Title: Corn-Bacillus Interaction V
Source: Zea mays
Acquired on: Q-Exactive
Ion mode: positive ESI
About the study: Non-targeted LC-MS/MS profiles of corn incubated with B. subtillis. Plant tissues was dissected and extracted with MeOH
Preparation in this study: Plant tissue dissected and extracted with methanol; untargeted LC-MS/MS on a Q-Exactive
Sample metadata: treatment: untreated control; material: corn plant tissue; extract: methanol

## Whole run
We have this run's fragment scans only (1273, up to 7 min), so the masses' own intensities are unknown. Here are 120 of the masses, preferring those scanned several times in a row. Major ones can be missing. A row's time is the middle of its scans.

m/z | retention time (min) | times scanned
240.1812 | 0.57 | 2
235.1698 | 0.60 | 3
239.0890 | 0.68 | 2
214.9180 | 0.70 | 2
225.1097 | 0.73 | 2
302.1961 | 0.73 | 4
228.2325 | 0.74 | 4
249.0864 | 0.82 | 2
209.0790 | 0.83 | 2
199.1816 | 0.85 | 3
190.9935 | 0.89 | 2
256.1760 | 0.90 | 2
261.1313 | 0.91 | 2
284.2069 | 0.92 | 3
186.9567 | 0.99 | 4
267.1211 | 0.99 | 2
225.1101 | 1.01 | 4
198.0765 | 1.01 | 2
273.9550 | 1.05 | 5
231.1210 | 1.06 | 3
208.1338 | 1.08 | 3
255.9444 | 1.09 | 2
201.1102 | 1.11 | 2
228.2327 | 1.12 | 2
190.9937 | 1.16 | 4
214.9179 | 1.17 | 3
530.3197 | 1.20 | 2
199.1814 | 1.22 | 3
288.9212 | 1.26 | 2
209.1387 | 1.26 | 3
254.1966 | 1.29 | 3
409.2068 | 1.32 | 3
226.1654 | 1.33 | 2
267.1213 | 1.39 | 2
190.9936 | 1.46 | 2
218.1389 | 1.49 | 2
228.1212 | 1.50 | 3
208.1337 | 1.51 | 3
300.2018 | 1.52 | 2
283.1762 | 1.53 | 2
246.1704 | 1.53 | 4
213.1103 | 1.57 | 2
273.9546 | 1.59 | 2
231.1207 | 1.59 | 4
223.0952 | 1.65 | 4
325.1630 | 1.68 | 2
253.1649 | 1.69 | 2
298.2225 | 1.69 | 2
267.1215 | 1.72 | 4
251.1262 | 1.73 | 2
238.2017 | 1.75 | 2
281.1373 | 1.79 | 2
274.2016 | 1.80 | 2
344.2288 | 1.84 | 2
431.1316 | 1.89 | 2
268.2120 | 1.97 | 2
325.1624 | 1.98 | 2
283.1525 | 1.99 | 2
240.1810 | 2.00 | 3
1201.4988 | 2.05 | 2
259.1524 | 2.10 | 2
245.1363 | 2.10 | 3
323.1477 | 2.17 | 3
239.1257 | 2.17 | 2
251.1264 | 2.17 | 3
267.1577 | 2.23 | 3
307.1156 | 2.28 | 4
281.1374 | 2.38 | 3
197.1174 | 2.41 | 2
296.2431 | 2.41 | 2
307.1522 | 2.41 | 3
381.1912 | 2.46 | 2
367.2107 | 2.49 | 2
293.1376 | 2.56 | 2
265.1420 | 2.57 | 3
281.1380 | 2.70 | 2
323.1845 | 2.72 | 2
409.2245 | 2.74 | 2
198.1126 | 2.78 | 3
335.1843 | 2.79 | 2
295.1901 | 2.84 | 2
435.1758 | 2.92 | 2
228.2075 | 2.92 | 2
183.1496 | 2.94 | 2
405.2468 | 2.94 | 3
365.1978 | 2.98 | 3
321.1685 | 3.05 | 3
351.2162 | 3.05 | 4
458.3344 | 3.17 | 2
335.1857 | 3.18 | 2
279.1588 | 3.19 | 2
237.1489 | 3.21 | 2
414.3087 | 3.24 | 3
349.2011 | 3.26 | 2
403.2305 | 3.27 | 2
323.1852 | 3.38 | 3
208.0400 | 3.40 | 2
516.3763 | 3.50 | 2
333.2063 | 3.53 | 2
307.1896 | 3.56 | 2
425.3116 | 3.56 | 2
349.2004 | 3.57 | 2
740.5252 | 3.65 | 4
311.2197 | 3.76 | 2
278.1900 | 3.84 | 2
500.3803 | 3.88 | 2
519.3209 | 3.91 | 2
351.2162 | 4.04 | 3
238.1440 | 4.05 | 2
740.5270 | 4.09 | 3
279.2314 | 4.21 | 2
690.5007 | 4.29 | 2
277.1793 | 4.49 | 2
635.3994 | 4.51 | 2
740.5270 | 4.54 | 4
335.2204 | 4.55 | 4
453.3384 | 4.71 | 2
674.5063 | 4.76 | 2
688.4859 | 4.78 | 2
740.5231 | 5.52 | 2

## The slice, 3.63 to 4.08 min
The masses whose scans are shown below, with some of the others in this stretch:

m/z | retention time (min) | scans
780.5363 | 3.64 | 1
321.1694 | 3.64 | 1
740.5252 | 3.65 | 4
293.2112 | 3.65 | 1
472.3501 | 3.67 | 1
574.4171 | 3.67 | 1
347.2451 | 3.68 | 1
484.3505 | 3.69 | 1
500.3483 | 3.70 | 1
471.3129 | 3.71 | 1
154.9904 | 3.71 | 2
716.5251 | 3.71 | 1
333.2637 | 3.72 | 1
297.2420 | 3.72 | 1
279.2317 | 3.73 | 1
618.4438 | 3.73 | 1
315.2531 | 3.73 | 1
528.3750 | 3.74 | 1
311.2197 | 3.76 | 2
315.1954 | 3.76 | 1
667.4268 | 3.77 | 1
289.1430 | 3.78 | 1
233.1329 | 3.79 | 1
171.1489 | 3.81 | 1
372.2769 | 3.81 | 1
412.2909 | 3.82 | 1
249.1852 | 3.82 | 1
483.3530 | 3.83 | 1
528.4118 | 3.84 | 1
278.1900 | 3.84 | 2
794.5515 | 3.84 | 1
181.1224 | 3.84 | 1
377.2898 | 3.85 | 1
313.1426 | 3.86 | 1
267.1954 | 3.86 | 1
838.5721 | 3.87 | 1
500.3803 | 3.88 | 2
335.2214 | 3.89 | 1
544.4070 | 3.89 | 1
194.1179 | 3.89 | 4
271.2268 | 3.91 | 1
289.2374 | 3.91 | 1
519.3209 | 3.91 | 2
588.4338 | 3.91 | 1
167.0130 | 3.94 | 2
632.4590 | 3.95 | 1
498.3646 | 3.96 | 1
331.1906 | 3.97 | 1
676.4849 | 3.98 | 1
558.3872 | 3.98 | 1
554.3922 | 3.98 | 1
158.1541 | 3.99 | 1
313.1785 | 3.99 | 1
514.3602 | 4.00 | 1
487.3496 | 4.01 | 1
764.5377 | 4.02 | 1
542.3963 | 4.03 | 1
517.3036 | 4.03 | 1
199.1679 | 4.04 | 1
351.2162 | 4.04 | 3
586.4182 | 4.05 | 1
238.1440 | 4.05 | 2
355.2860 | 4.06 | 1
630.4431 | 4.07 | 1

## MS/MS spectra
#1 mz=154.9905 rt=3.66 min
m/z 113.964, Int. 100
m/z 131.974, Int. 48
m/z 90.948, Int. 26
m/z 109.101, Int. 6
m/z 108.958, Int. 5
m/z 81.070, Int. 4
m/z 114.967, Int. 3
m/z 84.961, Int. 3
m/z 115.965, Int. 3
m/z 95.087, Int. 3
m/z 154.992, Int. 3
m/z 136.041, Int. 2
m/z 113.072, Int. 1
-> Likely inorganic or metal-containing ion. Estimated probability 0.80.

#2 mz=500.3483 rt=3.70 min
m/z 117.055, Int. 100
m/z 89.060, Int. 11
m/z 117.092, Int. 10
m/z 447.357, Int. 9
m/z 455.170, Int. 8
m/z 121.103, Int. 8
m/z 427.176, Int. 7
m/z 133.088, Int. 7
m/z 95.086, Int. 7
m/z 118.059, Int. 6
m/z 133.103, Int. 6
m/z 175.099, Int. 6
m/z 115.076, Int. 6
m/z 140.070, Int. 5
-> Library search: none. No formula scored well. By mass alone: 117.055 C5H9O3+, 115.076 C6H11O2+, 95.086 C7H11+, 89.060 C4H9O2+.

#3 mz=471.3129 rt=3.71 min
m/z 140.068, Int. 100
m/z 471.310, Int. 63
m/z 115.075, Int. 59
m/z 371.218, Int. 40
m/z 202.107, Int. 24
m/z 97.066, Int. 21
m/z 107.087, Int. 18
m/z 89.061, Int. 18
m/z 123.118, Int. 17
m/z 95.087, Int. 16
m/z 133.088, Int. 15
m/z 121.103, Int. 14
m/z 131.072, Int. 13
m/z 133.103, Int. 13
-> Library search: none. No formula scored well. By mass alone: 121.103 C9H13+, 107.087 C8H11+, 97.066 C6H9O+, 95.087 C7H11+, 89.061 C4H9O2+. Commonly read as 89.061 (polyethylene glycol unit), though other structures fit.

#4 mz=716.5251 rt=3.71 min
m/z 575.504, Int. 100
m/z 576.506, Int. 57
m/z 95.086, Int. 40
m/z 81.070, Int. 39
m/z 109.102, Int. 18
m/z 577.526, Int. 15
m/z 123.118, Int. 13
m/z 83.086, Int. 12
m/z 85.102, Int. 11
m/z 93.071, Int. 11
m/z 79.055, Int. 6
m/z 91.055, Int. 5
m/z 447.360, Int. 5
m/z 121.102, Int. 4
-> Lipid: PE 34:2 (C39H74NO8P, [M+H]+). Only the total of carbons and double bonds is known.
Assigned peaks:
m/z 79.055 C6H7+
m/z 81.070 C6H9+
m/z 83.086 C6H11+
m/z 85.102 C6H13+
m/z 91.055 C7H7+
m/z 93.071 C7H9+
m/z 95.086 C7H11+
m/z 109.102 C8H13+
m/z 447.360 C25H52O4P+
m/z 575.504 C37H67O4+

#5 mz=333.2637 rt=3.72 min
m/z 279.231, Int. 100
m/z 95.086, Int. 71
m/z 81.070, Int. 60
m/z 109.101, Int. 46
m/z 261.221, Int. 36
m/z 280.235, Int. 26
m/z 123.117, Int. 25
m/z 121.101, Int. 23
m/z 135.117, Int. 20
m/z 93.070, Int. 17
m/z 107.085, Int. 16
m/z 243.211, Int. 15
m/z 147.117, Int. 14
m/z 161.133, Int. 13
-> Likely formula C18H36O5 ([M+H]+, ion C18H37O5+). Estimated probability 0.93. Likely class: Fatty Acyls.
Assigned peaks:
m/z 81.070 C6H9+
m/z 93.070 C7H9+
m/z 95.086 C7H11+
m/z 107.085 C8H11+
m/z 109.101 C8H13+
m/z 121.101 C9H13+
m/z 123.117 C9H15+
m/z 135.117 C10H15+
m/z 147.117 C11H15+
m/z 161.133 C12H17+
m/z 243.211 C18H27+
m/z 261.221 C18H29O+
m/z 279.231 C18H31O2+ loss of 3 H2O

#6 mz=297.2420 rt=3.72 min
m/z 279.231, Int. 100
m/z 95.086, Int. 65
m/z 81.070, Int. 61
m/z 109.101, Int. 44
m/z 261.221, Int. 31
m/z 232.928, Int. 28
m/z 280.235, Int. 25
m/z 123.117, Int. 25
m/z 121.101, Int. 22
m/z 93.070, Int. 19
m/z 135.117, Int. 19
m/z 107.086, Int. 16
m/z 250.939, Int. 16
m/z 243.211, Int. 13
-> Appears at about the same time as scan 5, and together they fit one molecule, C18H36O5, as [M+H]+ there and [M+H-2H2O]+ here. That would make the ion C18H33O3+.
Assigned peaks:
m/z 81.070 C6H9+
m/z 93.070 C7H9+
m/z 95.086 C7H11+
m/z 107.086 C8H11+
m/z 109.101 C8H13+
m/z 121.101 C9H13+
m/z 123.117 C9H15+
m/z 135.117 C10H15+
m/z 243.211 C18H27+ loss of 3 H2O
m/z 261.221 C18H29O+ loss of 2 H2O
m/z 279.231 C18H31O2+ loss of H2O

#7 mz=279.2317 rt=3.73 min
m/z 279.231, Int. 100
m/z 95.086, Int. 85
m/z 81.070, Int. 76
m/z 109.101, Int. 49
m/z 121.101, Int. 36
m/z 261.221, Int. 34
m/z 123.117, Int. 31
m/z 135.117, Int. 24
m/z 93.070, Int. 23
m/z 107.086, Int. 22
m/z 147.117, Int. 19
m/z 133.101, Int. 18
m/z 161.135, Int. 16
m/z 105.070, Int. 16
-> Composition C18H31O2+; not identified further. Estimated probability 1.00. Likely class: Fatty Acyls.
Assigned peaks:
m/z 81.070 C6H9+
m/z 93.070 C7H9+
m/z 95.086 C7H11+
m/z 105.070 C8H9+
m/z 107.086 C8H11+
m/z 109.101 C8H13+
m/z 121.101 C9H13+
m/z 123.117 C9H15+
m/z 133.101 C10H13+
m/z 135.117 C10H15+
m/z 147.117 C11H15+
m/z 261.221 C18H29O+ loss of H2O
m/z 279.231 C18H31O2+ (precursor)

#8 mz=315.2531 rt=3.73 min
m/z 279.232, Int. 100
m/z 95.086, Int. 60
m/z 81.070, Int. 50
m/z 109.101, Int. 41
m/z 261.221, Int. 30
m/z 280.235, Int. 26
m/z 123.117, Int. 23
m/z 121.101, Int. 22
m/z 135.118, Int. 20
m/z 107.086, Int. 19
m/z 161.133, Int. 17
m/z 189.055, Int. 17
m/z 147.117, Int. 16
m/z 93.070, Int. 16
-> Comes out with scan 5, and the two masses fit one molecule, C18H36O5, as [M+H]+ there and [M+H-H2O]+ here. From this scan alone: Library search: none. No formula scored well. Mass differences fit 2 H2O to 279.232, 3 H2O to 261.221. By mass alone: 123.117 C9H15+, 109.101 C8H13+, 107.086 C8H11+, 95.086 C7H11+, 93.070 C7H9+, 81.070 C6H9+.

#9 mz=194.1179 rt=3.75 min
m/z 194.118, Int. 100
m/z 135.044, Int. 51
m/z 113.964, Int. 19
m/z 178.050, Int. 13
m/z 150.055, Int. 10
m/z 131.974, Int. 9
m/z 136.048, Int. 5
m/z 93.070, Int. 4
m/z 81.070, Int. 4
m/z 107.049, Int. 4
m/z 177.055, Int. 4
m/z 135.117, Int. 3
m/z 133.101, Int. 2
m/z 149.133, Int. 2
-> Likely formula C11H15NO2 ([M+H]+, ion C11H16NO2+). Estimated probability 0.72.
Assigned peaks:
m/z 81.070 C6H9+
m/z 93.070 C7H9+
m/z 107.049 C7H7O+ loss of C4H9NO
m/z 133.101 C10H13+ loss of CH3NO2
m/z 135.044 C8H7O2+ loss of C3H9N
m/z 135.117 C10H15+ loss of CHNO2
m/z 150.055 C8H8NO2+ loss of C3H8
m/z 194.118 C11H16NO2+ (precursor)

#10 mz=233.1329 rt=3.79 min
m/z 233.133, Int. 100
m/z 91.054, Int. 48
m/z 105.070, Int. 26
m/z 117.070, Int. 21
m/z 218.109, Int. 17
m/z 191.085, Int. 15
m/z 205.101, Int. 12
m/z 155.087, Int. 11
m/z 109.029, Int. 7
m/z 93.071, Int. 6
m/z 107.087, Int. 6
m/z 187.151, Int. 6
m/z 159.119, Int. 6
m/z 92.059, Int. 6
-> Composition C18H17+; not identified further. Estimated probability 1.00.
Assigned peaks:
m/z 91.054 C7H7+
m/z 93.071 C7H9+
m/z 105.070 C8H9+
m/z 107.087 C8H11+
m/z 117.070 C9H9+
m/z 191.085 C15H11+ loss of C3H6
m/z 205.101 C16H13+ loss of C2H4
m/z 233.133 C18H17+ (precursor)

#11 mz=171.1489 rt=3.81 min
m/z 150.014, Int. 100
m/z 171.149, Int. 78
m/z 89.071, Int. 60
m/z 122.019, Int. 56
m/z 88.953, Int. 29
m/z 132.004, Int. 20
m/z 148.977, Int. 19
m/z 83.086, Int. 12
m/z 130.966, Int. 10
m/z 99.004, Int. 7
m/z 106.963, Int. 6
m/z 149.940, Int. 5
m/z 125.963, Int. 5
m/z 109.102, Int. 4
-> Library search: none. No formula scored well. By mass alone: 89.071 C3H9N2O+, 83.086 C6H11+.

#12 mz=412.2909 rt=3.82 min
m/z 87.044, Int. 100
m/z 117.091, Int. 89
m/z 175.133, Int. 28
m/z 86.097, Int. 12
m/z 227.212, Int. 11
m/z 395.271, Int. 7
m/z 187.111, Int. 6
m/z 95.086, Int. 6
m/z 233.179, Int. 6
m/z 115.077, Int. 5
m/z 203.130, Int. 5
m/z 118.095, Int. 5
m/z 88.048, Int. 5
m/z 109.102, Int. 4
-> Likely formula C19H38O8 ([M+NH4]+, ion C19H42NO8+). Estimated probability 0.94.
Candidates for C19H38O8 [M+NH4]+, with the chance of each:
CC(O)COC(C)COC(C)COC(C)COC(C)COC(C)COC=O (in silico) (0.14)
CC(COC(C)COC(C)COC(C)COC(C)COC(C)CO)OC=O (in silico) (0.06)
not listed (0.80)
Assigned peaks:
m/z 87.044 C4H7O2+
m/z 95.086 C7H11+
m/z 115.077 C6H11O2+
m/z 117.091 C6H13O2+
m/z 175.133 C9H19O3+
m/z 187.111 C13H15O+

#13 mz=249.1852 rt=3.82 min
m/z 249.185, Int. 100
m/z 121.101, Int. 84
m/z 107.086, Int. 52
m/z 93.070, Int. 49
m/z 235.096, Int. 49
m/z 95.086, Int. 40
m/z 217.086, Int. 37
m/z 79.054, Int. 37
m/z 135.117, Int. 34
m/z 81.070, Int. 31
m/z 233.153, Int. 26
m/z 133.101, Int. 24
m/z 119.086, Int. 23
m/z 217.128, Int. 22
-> Composition C16H25O2+; not identified further. Estimated probability 0.99.
Assigned peaks:
m/z 79.054 C6H7+
m/z 81.070 C6H9+
m/z 93.070 C7H9+
m/z 95.086 C7H11+
m/z 107.086 C8H11+
m/z 119.086 C9H11+
m/z 121.101 C9H13+
m/z 133.101 C10H13+
m/z 135.117 C10H15+
m/z 233.153 C15H21O2+ loss of CH4
m/z 249.185 C16H25O2+ (precursor)

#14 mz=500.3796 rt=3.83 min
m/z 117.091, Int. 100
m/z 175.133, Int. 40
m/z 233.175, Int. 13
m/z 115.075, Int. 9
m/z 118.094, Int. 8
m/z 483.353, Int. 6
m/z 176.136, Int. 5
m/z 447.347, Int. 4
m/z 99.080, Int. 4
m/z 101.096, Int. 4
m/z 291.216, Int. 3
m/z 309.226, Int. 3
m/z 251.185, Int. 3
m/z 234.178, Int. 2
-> Likely PPG (8), CC(O)COC(C)COC(C)COC(C)COC(C)COC(C)COC(C)COC(C)CO (C24H50O9, [M+NH4]+). Estimated probability 0.77.
Candidates for C24H50O9 [M+NH4]+, with the chance of each:
PPG (8), CC(O)COC(C)COC(C)COC(C)COC(C)COC(C)COC(C)COC(C)CO (0.77)
OCCCOCCCOCCCOCCCOCCCOCCCOCCCOCCCO (0.05)
CC(O)COC(C)COC(C)COC(C)COCC(C)OCC(C)OCC(C)OCC(C)O (0.04)
not listed (0.14)
Assigned peaks:
m/z 115.075 C6H11O2+
m/z 117.091 C6H13O2+
m/z 175.133 C9H19O3+
m/z 233.175 C12H25O4+
m/z 483.353 C24H51O9+ loss of NH3

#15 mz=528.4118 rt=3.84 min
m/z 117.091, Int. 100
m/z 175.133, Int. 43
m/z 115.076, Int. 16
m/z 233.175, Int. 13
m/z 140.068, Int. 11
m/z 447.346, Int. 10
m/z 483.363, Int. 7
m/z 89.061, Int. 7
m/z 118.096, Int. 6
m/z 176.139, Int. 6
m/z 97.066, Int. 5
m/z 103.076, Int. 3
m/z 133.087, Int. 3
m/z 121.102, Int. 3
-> Likely formula C26H54O9 ([M+NH4]+, ion C26H58NO9+). Estimated probability 0.94.
Candidates for C26H54O9 [M+NH4]+, with the chance of each:
CCOC(C)COC(C)COC(C)COC(C)COC(C)COC(C)COC(C)COC(C)CO (0.24)
CCOCC(C)OCC(C)OCC(C)OCC(C)OCC(C)OCC(C)OCC(C)OCC(C)O (0.17)
not listed (0.59)
Assigned peaks:
m/z 89.061 C4H9O2+
m/z 97.066 C6H9O+
m/z 115.076 C6H11O2+
m/z 117.091 C6H13O2+
m/z 175.133 C9H19O3+
m/z 233.175 C12H25O4+

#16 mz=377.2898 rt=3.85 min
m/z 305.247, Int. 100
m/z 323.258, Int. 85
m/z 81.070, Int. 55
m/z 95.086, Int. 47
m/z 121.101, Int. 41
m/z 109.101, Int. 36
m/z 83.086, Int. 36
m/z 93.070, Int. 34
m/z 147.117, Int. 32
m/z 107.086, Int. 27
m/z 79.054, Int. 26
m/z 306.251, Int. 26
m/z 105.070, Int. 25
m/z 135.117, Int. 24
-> Level 4: C20H41O6+.
Assigned peaks:
m/z 79.054 C6H7+
m/z 81.070 C6H9+
m/z 83.086 C6H11+
m/z 93.070 C7H9+
m/z 95.086 C7H11+
m/z 105.070 C8H9+
m/z 107.086 C8H11+
m/z 109.101 C8H13+
m/z 121.101 C9H13+
m/z 135.117 C10H15+
m/z 147.117 C11H15+
m/z 305.247 C20H33O2+
m/z 323.258 C20H35O3+ loss of 3 H2O

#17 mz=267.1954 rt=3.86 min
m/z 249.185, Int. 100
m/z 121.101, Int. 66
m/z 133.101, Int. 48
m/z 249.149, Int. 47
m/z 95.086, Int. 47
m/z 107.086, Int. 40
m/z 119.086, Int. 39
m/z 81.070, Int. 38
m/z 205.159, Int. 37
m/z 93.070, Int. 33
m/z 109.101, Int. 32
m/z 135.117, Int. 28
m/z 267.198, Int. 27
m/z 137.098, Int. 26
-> Likely formula C16H26O3 ([M+H]+, ion C16H27O3+). Estimated probability 0.78.
Candidates for C16H26O3 [M+H]+, with the chance of each:
9-(5-propylfuran-2-yl)nonanoic acid, CCCc1ccc(CCCCCCCCC(=O)O)o1 (0.24)
5-Butyl-2-furanoctanoic acid, CCCCc1ccc(CCCCCCCC(=O)O)o1 (0.13)
not listed (0.63)
Assigned peaks:
m/z 81.070 C6H9+
m/z 93.070 C7H9+
m/z 95.086 C7H11+
m/z 107.086 C8H11+
m/z 109.101 C8H13+
m/z 119.086 C9H11+
m/z 121.101 C9H13+
m/z 133.101 C10H13+
m/z 135.117 C10H15+
m/z 205.159 C14H21O+ loss of C2H6O2
m/z 249.185 C16H25O2+ loss of H2O
m/z 267.198 C16H27O3+ (precursor)

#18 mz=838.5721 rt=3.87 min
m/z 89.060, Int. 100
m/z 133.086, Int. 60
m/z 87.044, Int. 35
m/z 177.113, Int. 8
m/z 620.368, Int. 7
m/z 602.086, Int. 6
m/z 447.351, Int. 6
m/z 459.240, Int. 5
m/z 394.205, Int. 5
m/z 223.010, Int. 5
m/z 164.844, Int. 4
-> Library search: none. No formula scored well. By mass alone: 89.060 C4H9O2+, 87.044 C4H7O2+. Commonly read as 89.060 (polyethylene glycol unit), though other structures fit.

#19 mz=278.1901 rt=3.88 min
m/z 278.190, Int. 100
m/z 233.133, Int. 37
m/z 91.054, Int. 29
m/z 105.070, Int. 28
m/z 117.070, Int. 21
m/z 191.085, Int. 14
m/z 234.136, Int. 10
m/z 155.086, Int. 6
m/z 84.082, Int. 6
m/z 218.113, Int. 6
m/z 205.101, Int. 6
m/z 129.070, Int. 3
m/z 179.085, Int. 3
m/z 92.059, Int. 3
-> Composition C20H24N+; not identified further. Estimated probability 1.00.
Assigned peaks:
m/z 84.082 C5H10N+
m/z 91.054 C7H7+
m/z 105.070 C8H9+
m/z 117.070 C9H9+
m/z 129.070 C10H9+
m/z 155.086 C12H11+
m/z 179.085 C14H11+ loss of C6H13N
m/z 191.085 C15H11+ loss of C5H13N
m/z 205.101 C16H13+ loss of C4H11N
m/z 233.133 C18H17+ loss of C2H7N
m/z 278.190 C20H24N+ (precursor)

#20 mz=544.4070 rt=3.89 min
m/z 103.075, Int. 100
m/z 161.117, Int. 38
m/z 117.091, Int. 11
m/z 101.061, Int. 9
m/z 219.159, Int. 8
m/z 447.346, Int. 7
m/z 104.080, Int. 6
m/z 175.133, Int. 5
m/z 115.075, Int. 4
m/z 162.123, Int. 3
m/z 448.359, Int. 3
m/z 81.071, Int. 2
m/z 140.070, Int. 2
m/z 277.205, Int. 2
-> Likely formula C26H54O10 ([M+NH4]+, ion C26H58NO10+). Estimated probability 0.97.
Candidates for C26H54O10 [M+NH4]+, with the chance of each:
CC(O)COC(C)COC(C)COC(C)COC(C)COC(C)COC(C)COC(C)COCCO (in silico) (0.13)
CC(CO)OCC(C)OCC(C)OCC(C)OCC(C)OCC(C)OCC(C)OCC(C)OCCO (in silico) (0.08)
not listed (0.79)
Assigned peaks:
m/z 101.061 C5H9O2+
m/z 103.075 C5H11O2+
m/z 117.091 C6H13O2+
m/z 161.117 C8H17O3+
m/z 175.133 C9H19O3+
m/z 219.159 C11H23O4+

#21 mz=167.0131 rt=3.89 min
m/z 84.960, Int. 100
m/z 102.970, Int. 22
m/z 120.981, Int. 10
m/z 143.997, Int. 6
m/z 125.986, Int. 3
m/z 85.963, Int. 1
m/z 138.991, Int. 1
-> Likely inorganic or metal-containing ion. Estimated probability 0.80.

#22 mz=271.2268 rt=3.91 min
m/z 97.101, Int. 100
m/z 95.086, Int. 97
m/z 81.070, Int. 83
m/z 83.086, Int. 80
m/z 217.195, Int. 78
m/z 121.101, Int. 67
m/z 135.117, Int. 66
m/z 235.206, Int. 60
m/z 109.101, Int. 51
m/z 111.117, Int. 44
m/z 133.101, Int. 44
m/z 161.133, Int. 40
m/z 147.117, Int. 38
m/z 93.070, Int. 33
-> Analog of 12-Hydroxy lauric acid (O=C(O)CCCCCCCCCCCO); mass difference +54.0470, +C4H6. Ion C16H31O3+, neutral C16H30O3. The scaffold is a hypothesis.
Assigned peaks:
m/z 81.070 C6H9+
m/z 83.086 C6H11+
m/z 93.070 C7H9+
m/z 95.086 C7H11+
m/z 97.101 C7H13+
m/z 109.101 C8H13+
m/z 111.117 C8H15+
m/z 121.101 C9H13+
m/z 133.101 C10H13+
m/z 135.117 C10H15+
m/z 147.117 C11H15+
m/z 217.195 C16H25+ loss of 3 H2O
m/z 235.206 C16H27O+ loss of 2 H2O

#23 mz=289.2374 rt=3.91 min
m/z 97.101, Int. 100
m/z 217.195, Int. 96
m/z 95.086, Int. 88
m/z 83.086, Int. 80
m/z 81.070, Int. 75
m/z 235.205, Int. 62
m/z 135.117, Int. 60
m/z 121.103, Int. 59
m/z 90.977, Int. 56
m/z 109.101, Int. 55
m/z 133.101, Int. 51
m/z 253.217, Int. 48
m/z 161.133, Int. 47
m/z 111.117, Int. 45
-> Likely formula C16H32O4 ([M+H]+, ion C16H33O4+). Estimated probability 0.98.
Assigned peaks:
m/z 81.070 C6H9+
m/z 83.086 C6H11+
m/z 95.086 C7H11+
m/z 97.101 C7H13+
m/z 109.101 C8H13+
m/z 111.117 C8H15+
m/z 133.101 C10H13+
m/z 135.117 C10H15+
m/z 217.195 C16H25+
m/z 235.205 C16H27O+ loss of 3 H2O
m/z 253.217 C16H29O2+ loss of 2 H2O

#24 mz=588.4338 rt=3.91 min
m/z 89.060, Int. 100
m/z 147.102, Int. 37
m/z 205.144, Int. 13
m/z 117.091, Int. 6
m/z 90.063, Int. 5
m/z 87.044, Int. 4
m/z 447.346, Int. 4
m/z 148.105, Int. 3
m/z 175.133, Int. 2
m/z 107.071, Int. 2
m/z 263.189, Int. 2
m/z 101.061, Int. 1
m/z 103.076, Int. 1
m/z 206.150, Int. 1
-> Likely formula C28H58O11 ([M+NH4]+, ion C28H62NO11+). Estimated probability 0.96.
Candidates for C28H58O11 [M+NH4]+, with the chance of each:
CC(CO)OCC(C)OCC(C)OCC(C)OCC(C)OCC(C)OCC(C)OCC(C)OCCOCCO (in silico) (0.19)
CC(O)COC(C)COC(C)COC(C)COC(C)COC(C)COC(C)COC(C)COCCOCCO (in silico) (0.03)
not listed (0.78)
Assigned peaks:
m/z 89.060 C4H9O2+
m/z 117.091 C6H13O2+
m/z 147.102 C7H15O3+
m/z 205.144 C10H21O4+

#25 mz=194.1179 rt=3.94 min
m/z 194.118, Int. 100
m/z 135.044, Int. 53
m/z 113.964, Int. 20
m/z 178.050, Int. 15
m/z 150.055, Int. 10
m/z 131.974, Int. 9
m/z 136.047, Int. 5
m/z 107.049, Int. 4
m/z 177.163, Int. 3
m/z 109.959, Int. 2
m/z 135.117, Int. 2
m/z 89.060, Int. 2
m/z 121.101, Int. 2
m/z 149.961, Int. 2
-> Likely formula C11H15NO2 ([M+H]+, ion C11H16NO2+). Estimated probability 0.73.
Assigned peaks:
m/z 107.049 C7H7O+ loss of C4H9NO
m/z 135.044 C8H7O2+ loss of C3H9N
m/z 150.055 C8H8NO2+ loss of C3H8
m/z 194.118 C11H16NO2+ (precursor)

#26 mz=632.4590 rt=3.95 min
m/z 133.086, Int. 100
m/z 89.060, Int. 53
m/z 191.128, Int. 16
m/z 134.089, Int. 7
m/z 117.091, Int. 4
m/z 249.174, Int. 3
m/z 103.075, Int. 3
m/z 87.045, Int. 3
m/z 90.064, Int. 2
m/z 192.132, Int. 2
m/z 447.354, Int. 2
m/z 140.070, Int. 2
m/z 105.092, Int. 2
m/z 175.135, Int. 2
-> Likely formula C30H62O12 ([M+NH4]+, ion C30H66NO12+). Estimated probability 0.90. Likely class: Organooxygen compounds.
Candidates for C30H62O12 [M+NH4]+, with the chance of each:
CC(CO)OCC(C)OCC(C)OCC(C)OCC(C)OCC(C)OCC(C)OCC(C)OCCOCCOCCO (in silico) (0.10)
not listed (0.90)
Assigned peaks:
m/z 89.060 C4H9O2+
m/z 133.086 C6H13O3+
m/z 191.128 C9H19O4+

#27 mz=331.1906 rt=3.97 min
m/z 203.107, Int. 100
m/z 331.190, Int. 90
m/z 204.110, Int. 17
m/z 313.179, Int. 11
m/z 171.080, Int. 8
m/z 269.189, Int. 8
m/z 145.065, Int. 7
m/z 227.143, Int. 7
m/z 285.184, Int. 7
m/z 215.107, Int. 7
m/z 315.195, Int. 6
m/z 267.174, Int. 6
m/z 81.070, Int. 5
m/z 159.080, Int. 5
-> [M+H]+ of C20H26O4; best candidate, uncertain: 15-Hydroxy-7-oxodehydroabietic acid, CC(C)(O)c1ccc2c(c1)C(=O)CC1C(C)(C(=O)O)CCCC21C. Estimated probability 0.61. Likely class: Prenol lipids.
Candidates for C20H26O4 [M+H]+, with the chance of each:
15-Hydroxy-7-oxodehydroabietic acid, CC(C)(O)c1ccc2c(c1)C(=O)CC1C(C)(C(=O)O)CCCC21C (0.61)
not listed (0.39)
Assigned peaks:
m/z 81.070 C6H9+
m/z 145.065 C10H9O+
m/z 159.080 C11H11O+
m/z 171.080 C12H11O+
m/z 203.107 C13H15O2+
m/z 215.107 C14H15O2+
m/z 227.143 C16H19O+
m/z 267.174 C19H23O+ loss of CH2O2 + H2O
m/z 269.189 C19H25O+ loss of CH2O3
m/z 285.184 C19H25O2+ loss of CH2O2
m/z 313.179 C20H25O3+ loss of H2O
m/z 331.190 C20H27O4+ (precursor)

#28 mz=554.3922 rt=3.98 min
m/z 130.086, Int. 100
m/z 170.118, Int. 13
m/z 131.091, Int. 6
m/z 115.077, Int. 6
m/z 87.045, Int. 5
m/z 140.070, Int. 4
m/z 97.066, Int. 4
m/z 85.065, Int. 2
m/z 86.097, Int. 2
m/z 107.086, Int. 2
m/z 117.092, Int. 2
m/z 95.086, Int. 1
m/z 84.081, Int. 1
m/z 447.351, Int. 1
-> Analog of PPG (8) (CC(O)COC(C)COC(C)COC(C)COC(C)COC(C)COC(C)COC(C)CO); mass difference +71.0371, +C3H5NO. So [M+H]+ of C27H55NO10. Treat the relationship as a lead only.
Assigned peaks:
m/z 115.077 C6H11O2+
m/z 117.092 C6H13O2+
m/z 130.086 C6H12NO2+
m/z 170.118 C9H16NO2+

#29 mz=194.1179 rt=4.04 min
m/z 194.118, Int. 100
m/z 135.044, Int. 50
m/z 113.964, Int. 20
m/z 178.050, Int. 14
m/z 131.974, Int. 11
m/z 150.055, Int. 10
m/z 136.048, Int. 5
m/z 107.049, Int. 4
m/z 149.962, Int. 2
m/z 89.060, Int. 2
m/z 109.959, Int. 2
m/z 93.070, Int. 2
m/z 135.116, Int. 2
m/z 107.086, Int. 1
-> Likely formula C11H15NO2 ([M+H]+, ion C11H16NO2+). Estimated probability 0.73.
Assigned peaks:
m/z 107.049 C7H7O+ loss of C4H9NO
m/z 135.044 C8H7O2+ loss of C3H9N
m/z 150.055 C8H8NO2+ loss of C3H8
m/z 194.118 C11H16NO2+ (precursor)

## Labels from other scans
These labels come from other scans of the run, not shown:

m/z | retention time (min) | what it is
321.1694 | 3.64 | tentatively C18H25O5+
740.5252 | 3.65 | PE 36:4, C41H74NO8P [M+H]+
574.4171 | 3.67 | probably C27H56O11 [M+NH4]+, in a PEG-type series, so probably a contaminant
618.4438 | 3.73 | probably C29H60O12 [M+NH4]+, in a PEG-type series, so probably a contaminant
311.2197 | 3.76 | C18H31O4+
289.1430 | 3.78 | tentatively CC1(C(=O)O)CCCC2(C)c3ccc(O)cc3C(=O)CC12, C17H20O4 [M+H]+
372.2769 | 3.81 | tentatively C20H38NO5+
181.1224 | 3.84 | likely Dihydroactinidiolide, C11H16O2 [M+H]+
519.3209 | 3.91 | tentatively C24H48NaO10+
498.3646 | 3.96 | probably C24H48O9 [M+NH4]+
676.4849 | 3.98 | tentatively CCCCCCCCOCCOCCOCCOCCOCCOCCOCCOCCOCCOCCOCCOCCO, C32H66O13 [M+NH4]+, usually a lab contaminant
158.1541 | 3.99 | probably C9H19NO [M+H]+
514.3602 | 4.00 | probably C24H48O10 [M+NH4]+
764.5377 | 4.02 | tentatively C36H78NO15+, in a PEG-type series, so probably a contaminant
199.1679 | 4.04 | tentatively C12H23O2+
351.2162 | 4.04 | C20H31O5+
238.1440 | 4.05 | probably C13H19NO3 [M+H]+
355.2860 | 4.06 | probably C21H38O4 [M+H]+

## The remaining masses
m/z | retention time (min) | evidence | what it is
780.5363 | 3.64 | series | probably a PEG-type polymer or detergent, in a series 44.026 Da apart in neutral mass
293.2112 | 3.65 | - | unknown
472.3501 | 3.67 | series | probably a PEG-type polymer or detergent, in a series 44.026 Da apart in neutral mass
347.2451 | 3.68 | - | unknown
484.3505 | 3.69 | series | probably a PEG-type polymer or detergent, in a series 44.026 Da apart in neutral mass
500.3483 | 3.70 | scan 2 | unknown
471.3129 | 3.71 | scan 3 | unknown
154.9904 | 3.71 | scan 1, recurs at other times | probably an inorganic or metal-containing ion (perhaps background, or a peak's tail)
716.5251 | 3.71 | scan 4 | PE 34:2, C39H74NO8P [M+H]+
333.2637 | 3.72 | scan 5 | probably C18H36O5 [M+H]+
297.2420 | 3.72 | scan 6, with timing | probably [M+H-2H2O]+ of the molecule that gives 333.2637 (C18H36O5)
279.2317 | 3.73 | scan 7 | C18H31O2+
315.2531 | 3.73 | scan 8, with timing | probably [M+H-H2O]+ of the molecule that gives 333.2637 (C18H36O5)
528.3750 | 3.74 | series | probably a PEG-type polymer or detergent, in a series 44.026 Da apart in neutral mass
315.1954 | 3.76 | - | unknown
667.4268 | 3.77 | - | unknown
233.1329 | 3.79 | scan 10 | C18H17+
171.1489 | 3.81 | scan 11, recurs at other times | unknown (perhaps background, or a peak's tail)
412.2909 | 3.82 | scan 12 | probably C19H38O8 [M+NH4]+
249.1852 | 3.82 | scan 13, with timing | probably [M+H-H2O]+ of the molecule that gives 267.1954 (C16H26O3)
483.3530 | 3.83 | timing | probably [M+H]+ of the molecule that gives 500.3803 (likely PPG (8)), usually a lab contaminant
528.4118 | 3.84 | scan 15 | probably C26H54O9 [M+NH4]+
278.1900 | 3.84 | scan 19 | C20H24N+
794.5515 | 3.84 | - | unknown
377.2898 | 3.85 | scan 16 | C20H41O6+
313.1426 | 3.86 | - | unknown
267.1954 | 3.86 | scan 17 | probably C16H26O3 [M+H]+
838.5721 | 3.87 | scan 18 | unknown
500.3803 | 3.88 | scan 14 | likely PPG (8), C24H50O9 [M+NH4]+, usually a lab contaminant
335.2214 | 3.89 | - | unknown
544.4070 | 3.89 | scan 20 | probably C26H54O10 [M+NH4]+, in a PEG-type series, so probably a contaminant
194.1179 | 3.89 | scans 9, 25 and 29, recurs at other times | probably C11H15NO2 [M+H]+ (perhaps background, or a peak's tail)
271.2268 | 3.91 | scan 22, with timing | probably [M+H-H2O]+ of the molecule that gives 289.2374 (C16H32O4)
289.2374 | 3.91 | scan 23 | probably C16H32O4 [M+H]+
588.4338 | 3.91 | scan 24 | probably C28H58O11 [M+NH4]+, in a PEG-type series, so probably a contaminant
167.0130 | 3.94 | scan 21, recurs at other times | probably an inorganic or metal-containing ion (perhaps background, or a peak's tail)
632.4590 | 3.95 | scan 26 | probably C30H62O12 [M+NH4]+, in a PEG-type series, so probably a contaminant
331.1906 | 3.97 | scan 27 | tentatively 15-Hydroxy-7-oxodehydroabietic acid, C20H26O4 [M+H]+
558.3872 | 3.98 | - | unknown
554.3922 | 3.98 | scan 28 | probably C27H55NO10 [M+H]+
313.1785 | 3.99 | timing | probably [M+H-H2O]+ of the molecule that gives 331.1906 (tentatively 15-Hydroxy-7-oxodehydroabietic acid)
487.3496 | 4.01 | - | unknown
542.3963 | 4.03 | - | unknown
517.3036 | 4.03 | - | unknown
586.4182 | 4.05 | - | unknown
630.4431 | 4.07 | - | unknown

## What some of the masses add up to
- At 3.72 min, 3 masses probably come from one molecule, C18H36O5: 333.2637 [M+H]+, 315.2531 [M+H-H2O]+ and 297.2420 [M+H-2H2O]+.
- At 3.86 min, 2 masses probably come from one molecule, C16H26O3: 267.1954 [M+H]+ and 249.1852 [M+H-H2O]+.
- At 3.88 min, 2 masses probably come from one molecule, likely PPG (8) (C24H50O9), usually a lab contaminant: 500.3803 [M+NH4]+ and 483.3530 [M+H]+.
- At 3.91 min, 2 masses probably come from one molecule, C16H32O4: 289.2374 [M+H]+ and 271.2268 [M+H-H2O]+.
- At 3.97 min, 2 masses probably come from one molecule, tentatively 15-Hydroxy-7-oxodehydroabietic acid (C20H26O4): 331.1906 [M+H]+ and 313.1785 [M+H-H2O]+.